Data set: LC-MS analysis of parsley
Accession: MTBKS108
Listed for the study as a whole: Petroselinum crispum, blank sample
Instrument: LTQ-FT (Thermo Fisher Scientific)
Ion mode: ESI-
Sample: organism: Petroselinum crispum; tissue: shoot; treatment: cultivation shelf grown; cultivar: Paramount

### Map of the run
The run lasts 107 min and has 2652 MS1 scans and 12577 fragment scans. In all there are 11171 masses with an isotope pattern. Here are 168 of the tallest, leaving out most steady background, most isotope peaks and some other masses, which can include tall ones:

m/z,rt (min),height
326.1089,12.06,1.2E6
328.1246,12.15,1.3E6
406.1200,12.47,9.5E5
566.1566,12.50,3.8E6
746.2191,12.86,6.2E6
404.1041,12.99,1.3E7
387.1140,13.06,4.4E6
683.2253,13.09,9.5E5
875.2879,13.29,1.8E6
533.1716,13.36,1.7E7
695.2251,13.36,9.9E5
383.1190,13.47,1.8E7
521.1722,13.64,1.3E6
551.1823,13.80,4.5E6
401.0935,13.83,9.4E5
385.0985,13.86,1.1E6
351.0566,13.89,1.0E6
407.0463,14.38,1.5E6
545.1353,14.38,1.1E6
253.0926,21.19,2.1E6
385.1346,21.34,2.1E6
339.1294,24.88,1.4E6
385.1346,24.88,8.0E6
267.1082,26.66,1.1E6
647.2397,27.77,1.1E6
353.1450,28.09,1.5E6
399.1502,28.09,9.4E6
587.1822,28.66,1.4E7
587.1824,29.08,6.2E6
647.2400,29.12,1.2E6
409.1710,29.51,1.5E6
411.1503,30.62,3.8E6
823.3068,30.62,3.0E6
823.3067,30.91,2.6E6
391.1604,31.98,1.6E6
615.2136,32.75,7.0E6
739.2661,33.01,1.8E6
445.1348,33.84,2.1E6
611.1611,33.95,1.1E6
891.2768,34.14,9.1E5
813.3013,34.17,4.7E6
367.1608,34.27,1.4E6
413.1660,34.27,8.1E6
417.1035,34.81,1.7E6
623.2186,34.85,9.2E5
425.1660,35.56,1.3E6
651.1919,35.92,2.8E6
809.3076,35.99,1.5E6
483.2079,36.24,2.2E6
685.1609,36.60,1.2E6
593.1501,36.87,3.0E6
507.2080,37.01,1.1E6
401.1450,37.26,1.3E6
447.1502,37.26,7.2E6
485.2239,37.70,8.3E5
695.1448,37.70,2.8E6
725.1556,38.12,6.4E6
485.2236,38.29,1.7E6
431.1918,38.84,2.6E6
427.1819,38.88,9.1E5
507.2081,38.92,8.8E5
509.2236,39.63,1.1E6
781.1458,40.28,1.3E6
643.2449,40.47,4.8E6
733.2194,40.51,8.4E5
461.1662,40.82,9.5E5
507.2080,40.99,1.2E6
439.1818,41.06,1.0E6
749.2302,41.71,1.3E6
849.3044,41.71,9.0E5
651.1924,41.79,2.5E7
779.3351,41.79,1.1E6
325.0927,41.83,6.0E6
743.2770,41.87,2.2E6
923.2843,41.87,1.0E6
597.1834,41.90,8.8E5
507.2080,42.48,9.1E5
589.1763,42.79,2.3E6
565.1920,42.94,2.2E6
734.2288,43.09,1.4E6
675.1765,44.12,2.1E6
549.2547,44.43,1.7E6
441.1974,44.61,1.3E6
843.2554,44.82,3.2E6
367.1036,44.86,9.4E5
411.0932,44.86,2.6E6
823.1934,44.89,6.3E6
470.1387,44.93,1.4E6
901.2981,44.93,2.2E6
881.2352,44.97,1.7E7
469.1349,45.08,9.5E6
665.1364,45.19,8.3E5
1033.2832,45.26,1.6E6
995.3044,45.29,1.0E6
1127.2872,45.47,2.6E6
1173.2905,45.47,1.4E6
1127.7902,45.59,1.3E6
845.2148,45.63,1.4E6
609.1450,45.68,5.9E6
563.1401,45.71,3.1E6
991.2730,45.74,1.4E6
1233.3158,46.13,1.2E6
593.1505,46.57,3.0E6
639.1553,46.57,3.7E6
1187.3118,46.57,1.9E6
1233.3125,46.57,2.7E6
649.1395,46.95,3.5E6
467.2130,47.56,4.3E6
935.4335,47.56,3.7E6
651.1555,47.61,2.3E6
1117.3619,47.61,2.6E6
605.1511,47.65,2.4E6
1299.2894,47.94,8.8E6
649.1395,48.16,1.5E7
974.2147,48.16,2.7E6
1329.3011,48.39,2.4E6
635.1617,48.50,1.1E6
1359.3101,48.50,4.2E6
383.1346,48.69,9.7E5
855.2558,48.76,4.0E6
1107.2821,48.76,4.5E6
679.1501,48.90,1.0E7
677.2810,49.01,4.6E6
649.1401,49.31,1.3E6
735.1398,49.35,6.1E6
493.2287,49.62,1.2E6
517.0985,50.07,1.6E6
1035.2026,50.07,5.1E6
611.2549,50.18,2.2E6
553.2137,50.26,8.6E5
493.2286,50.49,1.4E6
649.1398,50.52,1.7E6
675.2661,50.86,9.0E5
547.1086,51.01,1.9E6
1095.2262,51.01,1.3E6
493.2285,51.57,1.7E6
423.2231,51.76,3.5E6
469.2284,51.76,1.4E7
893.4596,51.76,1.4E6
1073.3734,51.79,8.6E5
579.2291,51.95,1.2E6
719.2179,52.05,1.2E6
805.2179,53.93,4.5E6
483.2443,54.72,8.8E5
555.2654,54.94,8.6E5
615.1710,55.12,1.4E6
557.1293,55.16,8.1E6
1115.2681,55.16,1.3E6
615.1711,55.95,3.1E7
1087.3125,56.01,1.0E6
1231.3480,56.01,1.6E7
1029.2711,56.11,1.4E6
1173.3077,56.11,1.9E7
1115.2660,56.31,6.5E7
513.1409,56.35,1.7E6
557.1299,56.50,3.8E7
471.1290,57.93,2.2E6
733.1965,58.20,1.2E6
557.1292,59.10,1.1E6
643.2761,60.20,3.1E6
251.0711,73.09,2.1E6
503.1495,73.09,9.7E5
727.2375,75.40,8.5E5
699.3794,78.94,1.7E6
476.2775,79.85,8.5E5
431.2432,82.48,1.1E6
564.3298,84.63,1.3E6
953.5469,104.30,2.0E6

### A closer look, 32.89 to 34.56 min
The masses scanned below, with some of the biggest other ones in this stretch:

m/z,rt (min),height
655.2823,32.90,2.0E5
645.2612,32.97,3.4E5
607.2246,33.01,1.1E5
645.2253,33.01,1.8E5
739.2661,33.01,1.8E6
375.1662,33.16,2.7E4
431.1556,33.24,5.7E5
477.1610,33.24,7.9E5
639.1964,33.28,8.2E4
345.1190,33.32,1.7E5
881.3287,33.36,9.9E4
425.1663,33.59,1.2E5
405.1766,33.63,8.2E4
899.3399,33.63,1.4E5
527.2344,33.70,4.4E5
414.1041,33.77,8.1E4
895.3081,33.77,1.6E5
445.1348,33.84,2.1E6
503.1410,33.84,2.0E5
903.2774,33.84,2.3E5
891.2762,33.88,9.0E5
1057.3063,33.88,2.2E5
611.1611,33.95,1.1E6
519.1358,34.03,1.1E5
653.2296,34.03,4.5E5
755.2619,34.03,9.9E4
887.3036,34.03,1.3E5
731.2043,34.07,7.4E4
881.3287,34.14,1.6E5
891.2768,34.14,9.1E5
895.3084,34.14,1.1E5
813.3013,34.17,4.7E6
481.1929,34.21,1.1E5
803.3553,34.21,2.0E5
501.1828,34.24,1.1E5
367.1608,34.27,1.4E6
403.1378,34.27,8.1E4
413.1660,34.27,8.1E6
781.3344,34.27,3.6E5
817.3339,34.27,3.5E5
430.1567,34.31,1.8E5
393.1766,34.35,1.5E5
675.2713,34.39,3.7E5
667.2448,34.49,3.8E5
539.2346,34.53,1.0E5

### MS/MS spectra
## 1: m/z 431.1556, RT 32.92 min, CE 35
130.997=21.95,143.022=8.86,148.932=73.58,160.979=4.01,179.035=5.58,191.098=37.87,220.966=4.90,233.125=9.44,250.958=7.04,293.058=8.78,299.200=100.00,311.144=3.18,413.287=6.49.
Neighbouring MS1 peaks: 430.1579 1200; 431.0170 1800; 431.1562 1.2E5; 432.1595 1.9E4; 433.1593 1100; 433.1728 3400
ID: Best ion formula, uncertain: C19H27O11-. This ion alone may not settle the call. Some main peaks are unassigned, so the spectrum may be mixed.

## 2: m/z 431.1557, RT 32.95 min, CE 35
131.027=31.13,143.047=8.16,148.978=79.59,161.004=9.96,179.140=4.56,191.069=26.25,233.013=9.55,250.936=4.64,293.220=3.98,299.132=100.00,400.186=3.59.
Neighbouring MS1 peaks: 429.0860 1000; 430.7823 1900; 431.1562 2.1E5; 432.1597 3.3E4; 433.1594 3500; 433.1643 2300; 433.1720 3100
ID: Best ion formula, uncertain: C19H27O11-. This ion alone may not settle the call. Some main peaks are unassigned, so the spectrum may be mixed.

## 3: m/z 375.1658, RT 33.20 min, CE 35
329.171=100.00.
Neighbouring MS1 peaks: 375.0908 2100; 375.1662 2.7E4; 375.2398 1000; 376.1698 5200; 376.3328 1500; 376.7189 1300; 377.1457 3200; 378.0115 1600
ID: Best ion formula, uncertain: C17H27O9-. This scan alone may not settle the call. Some main peaks are unassigned, so the spectrum may be mixed.

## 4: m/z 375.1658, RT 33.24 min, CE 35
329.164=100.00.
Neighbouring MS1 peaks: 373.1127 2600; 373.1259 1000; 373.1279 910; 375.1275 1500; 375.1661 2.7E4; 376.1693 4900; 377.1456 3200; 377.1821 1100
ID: Best ion formula, uncertain: C17H27O9-.

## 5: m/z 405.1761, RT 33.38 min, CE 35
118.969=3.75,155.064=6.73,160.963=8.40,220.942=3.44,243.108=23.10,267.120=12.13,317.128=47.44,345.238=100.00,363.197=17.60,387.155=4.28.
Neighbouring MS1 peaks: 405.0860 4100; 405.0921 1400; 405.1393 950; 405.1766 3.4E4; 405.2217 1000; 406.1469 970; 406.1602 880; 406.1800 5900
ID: Best ion formula, uncertain: C18H29O10-. Some main peaks are unassigned, so the spectrum may be mixed.

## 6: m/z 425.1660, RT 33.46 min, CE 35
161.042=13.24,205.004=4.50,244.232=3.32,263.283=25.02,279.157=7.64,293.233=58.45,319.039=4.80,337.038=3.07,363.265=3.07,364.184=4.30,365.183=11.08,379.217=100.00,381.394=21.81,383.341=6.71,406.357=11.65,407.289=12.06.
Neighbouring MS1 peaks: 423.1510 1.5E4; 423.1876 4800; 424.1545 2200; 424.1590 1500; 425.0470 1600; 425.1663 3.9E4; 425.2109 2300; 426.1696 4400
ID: Best ion formula, uncertain: C17H29O12-. Some main peaks are unassigned, so the spectrum may be mixed.

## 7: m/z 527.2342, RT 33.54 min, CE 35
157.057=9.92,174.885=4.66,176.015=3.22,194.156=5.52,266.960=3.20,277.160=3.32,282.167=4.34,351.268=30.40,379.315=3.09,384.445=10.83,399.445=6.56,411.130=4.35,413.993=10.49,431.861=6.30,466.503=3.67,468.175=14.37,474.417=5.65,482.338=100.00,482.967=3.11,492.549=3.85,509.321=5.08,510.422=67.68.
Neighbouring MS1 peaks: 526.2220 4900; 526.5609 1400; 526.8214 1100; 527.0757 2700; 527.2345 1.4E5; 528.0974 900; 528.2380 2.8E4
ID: Best ion formula, uncertain: C22H39O14-. This scan alone may not settle the call. Some main peaks are unassigned, so the spectrum may be mixed.

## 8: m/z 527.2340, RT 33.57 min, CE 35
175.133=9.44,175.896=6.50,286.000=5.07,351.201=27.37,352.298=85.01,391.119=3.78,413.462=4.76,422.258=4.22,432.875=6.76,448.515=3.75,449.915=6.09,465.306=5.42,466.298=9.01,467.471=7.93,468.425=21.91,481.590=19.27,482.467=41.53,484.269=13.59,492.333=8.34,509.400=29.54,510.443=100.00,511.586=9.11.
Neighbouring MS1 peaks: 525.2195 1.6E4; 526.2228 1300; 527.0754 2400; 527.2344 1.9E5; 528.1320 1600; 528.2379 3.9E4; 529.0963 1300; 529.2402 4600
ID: Best ion formula, uncertain: C22H39O14-. Some main peaks are unassigned, so the spectrum may be mixed.

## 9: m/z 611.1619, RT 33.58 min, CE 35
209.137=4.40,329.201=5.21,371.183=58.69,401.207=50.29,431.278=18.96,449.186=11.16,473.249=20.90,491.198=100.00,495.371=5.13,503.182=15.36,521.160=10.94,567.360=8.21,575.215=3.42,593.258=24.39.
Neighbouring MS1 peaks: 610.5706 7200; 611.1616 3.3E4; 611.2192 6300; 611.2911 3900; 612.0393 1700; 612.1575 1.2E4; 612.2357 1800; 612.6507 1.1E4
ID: Best ion formula, uncertain: C27H31O16-. This scan alone may not settle the call. Some main peaks are unassigned, so the spectrum may be mixed.

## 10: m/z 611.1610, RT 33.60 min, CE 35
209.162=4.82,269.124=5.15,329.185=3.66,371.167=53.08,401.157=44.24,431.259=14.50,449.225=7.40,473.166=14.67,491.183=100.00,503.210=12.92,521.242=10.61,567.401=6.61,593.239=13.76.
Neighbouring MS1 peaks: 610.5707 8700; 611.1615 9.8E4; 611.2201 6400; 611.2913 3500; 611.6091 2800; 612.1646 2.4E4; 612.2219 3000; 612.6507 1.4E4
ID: Best ion formula, uncertain: C27H31O16-. This scan alone may not settle the call. Some main peaks are unassigned, so the spectrum may be mixed.

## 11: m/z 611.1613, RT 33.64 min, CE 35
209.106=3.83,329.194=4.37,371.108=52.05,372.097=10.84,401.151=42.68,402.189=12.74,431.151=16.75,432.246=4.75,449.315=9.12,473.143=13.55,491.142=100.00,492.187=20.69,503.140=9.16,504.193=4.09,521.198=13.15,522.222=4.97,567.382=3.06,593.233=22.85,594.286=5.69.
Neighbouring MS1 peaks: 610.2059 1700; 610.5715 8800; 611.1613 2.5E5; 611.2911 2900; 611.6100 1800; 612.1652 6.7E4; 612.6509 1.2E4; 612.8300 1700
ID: Best ion formula, uncertain: C27H31O16-. This scan alone may not settle the call.

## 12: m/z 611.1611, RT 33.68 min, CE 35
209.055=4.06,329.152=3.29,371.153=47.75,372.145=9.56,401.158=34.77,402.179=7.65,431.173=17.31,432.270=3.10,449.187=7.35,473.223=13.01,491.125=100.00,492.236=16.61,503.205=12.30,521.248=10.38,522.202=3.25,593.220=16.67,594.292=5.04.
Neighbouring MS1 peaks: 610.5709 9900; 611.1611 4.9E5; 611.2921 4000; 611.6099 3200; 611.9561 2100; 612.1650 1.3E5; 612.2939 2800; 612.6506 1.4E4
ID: Best ion formula, uncertain: C27H31O16-. This scan alone may not settle the call. Some main peaks are unassigned, so the spectrum may be mixed.

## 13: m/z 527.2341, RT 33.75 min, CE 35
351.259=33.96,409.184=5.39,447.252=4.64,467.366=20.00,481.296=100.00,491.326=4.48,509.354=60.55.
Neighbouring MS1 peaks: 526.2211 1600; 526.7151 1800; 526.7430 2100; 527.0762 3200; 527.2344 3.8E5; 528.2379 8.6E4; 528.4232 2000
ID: Best ion formula, uncertain: C22H39O14-. This scan alone may not settle the call. Some main peaks are unassigned, so the spectrum may be mixed.

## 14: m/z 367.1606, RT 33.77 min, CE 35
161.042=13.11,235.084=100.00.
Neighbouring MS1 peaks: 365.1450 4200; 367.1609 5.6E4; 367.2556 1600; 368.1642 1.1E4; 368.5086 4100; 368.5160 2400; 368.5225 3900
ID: Best ion formula, uncertain: C15H27O10-.

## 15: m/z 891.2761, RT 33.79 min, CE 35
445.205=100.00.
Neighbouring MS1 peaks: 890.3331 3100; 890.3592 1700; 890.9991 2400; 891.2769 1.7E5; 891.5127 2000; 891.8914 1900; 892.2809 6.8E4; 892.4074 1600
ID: Best ion formula, uncertain: C38H51O24-. This scan alone may not settle the call.

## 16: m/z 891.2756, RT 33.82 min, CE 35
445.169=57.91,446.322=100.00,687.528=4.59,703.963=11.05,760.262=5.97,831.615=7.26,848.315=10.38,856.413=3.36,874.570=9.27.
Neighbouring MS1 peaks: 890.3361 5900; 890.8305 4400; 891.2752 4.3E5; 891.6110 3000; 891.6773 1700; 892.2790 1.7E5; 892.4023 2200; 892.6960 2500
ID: Best ion formula, uncertain: C38H51O24-. This scan alone may not settle the call.

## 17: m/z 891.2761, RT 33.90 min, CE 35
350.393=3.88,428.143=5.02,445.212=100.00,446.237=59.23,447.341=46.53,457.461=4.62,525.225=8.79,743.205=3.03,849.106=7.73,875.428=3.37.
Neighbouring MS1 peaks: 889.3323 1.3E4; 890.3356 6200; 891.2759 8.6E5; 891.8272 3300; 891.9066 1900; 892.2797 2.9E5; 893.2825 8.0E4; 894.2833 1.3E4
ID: Best ion formula, uncertain: C38H51O24-. This scan alone may not settle the call. Some main peaks are unassigned, so the spectrum may be mixed.

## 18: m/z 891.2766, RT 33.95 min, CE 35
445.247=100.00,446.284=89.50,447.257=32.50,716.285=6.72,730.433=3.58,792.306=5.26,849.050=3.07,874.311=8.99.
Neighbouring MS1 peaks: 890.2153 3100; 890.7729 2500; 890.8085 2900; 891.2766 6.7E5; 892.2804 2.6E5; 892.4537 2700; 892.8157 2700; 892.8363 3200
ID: Best ion formula, uncertain: C38H51O24-. This scan alone may not settle the call.

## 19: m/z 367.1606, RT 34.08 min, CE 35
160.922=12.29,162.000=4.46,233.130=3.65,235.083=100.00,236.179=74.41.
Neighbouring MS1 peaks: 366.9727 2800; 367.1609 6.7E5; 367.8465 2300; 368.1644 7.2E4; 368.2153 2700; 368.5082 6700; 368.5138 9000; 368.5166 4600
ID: Best ion formula, uncertain: C15H27O10-. Estimated probability 0.50.
Peak formulas, by exact mass: 235.083 = C9H15O7-

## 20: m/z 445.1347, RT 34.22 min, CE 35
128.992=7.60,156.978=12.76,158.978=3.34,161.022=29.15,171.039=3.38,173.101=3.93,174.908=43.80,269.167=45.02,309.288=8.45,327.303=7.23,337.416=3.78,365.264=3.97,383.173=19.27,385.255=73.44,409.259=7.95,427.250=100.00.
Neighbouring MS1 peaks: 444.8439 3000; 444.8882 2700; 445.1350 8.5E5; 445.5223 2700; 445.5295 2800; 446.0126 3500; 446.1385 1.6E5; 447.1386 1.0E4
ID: Best ion formula, uncertain: C17H26NaO12-. This ion alone may not settle the call. Some main peaks are unassigned, so the spectrum may be mixed.

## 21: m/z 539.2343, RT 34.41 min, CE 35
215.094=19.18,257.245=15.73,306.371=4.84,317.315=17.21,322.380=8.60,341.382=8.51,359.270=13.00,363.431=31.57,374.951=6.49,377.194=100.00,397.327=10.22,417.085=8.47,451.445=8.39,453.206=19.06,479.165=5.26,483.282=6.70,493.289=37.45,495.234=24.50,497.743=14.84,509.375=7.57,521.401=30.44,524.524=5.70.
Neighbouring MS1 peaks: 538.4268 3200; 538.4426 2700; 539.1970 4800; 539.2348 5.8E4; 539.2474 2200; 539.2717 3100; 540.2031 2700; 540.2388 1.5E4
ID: [M-H]- of C33H33FN2O4; best candidate, uncertain: atorvastatin lactone, CC(C)c1c(C(=O)Nc2ccccc2)c(-c2ccccc2)c(-c2ccc(F)cc2)n1CCC1CC(O)CC(=O)O1. Some main peaks are unassigned, so the spectrum may be mixed.

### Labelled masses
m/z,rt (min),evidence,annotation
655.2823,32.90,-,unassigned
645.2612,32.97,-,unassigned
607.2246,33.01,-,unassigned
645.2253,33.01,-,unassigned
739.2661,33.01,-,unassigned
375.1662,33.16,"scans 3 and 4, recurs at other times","tentatively C17H27O9- (the spectrum may be mixed) (perhaps background, or a peak's tail)"
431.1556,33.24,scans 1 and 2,tentatively C19H27O11- (the spectrum may be mixed)
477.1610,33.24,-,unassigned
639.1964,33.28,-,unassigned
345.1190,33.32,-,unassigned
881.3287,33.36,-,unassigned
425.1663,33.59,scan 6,tentatively C17H29O12- (the spectrum may be mixed)
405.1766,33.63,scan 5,tentatively C18H29O10- (the spectrum may be mixed)
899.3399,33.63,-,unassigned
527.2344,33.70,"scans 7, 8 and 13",tentatively C22H39O14- (the spectrum may be mixed)
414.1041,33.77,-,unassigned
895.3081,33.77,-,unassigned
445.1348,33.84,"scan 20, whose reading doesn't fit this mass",unassigned
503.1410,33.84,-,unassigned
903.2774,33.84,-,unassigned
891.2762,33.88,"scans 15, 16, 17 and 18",tentatively C38H51O24-
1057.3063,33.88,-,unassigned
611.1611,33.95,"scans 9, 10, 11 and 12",tentatively C27H31O16- (the spectrum may be mixed)
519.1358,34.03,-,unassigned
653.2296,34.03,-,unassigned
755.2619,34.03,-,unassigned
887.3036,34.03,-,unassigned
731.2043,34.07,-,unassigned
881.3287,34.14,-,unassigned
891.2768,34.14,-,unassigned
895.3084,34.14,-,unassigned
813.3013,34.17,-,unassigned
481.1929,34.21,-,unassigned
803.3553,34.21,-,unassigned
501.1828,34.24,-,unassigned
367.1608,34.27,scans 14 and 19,"tentatively C15H27O10-, which with 413.1660, 403.1378 and 430.1567 fits [M-H]- of C15H28O10"
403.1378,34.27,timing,probably [M+Cl]- of the molecule that gives 367.1608 (tentatively C15H28O10)
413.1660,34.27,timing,probably [M+HCOO]- of the molecule that gives 367.1608 (tentatively C15H28O10)
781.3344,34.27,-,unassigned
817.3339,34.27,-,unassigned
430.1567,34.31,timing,probably [M+NO3]- of the molecule that gives 367.1608 (tentatively C15H28O10)
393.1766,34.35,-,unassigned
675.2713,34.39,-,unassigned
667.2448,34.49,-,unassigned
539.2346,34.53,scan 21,"tentatively atorvastatin lactone, C33H33FN2O4 [M-H]- (the spectrum may be mixed)"

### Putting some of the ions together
- At 34.27 min, 4 masses probably come from one molecule, C15H28O10: 367.1608 [M-H]-, 413.1660 [M+HCOO]-, 403.1378 [M+Cl]- and 430.1567 [M+NO3]-.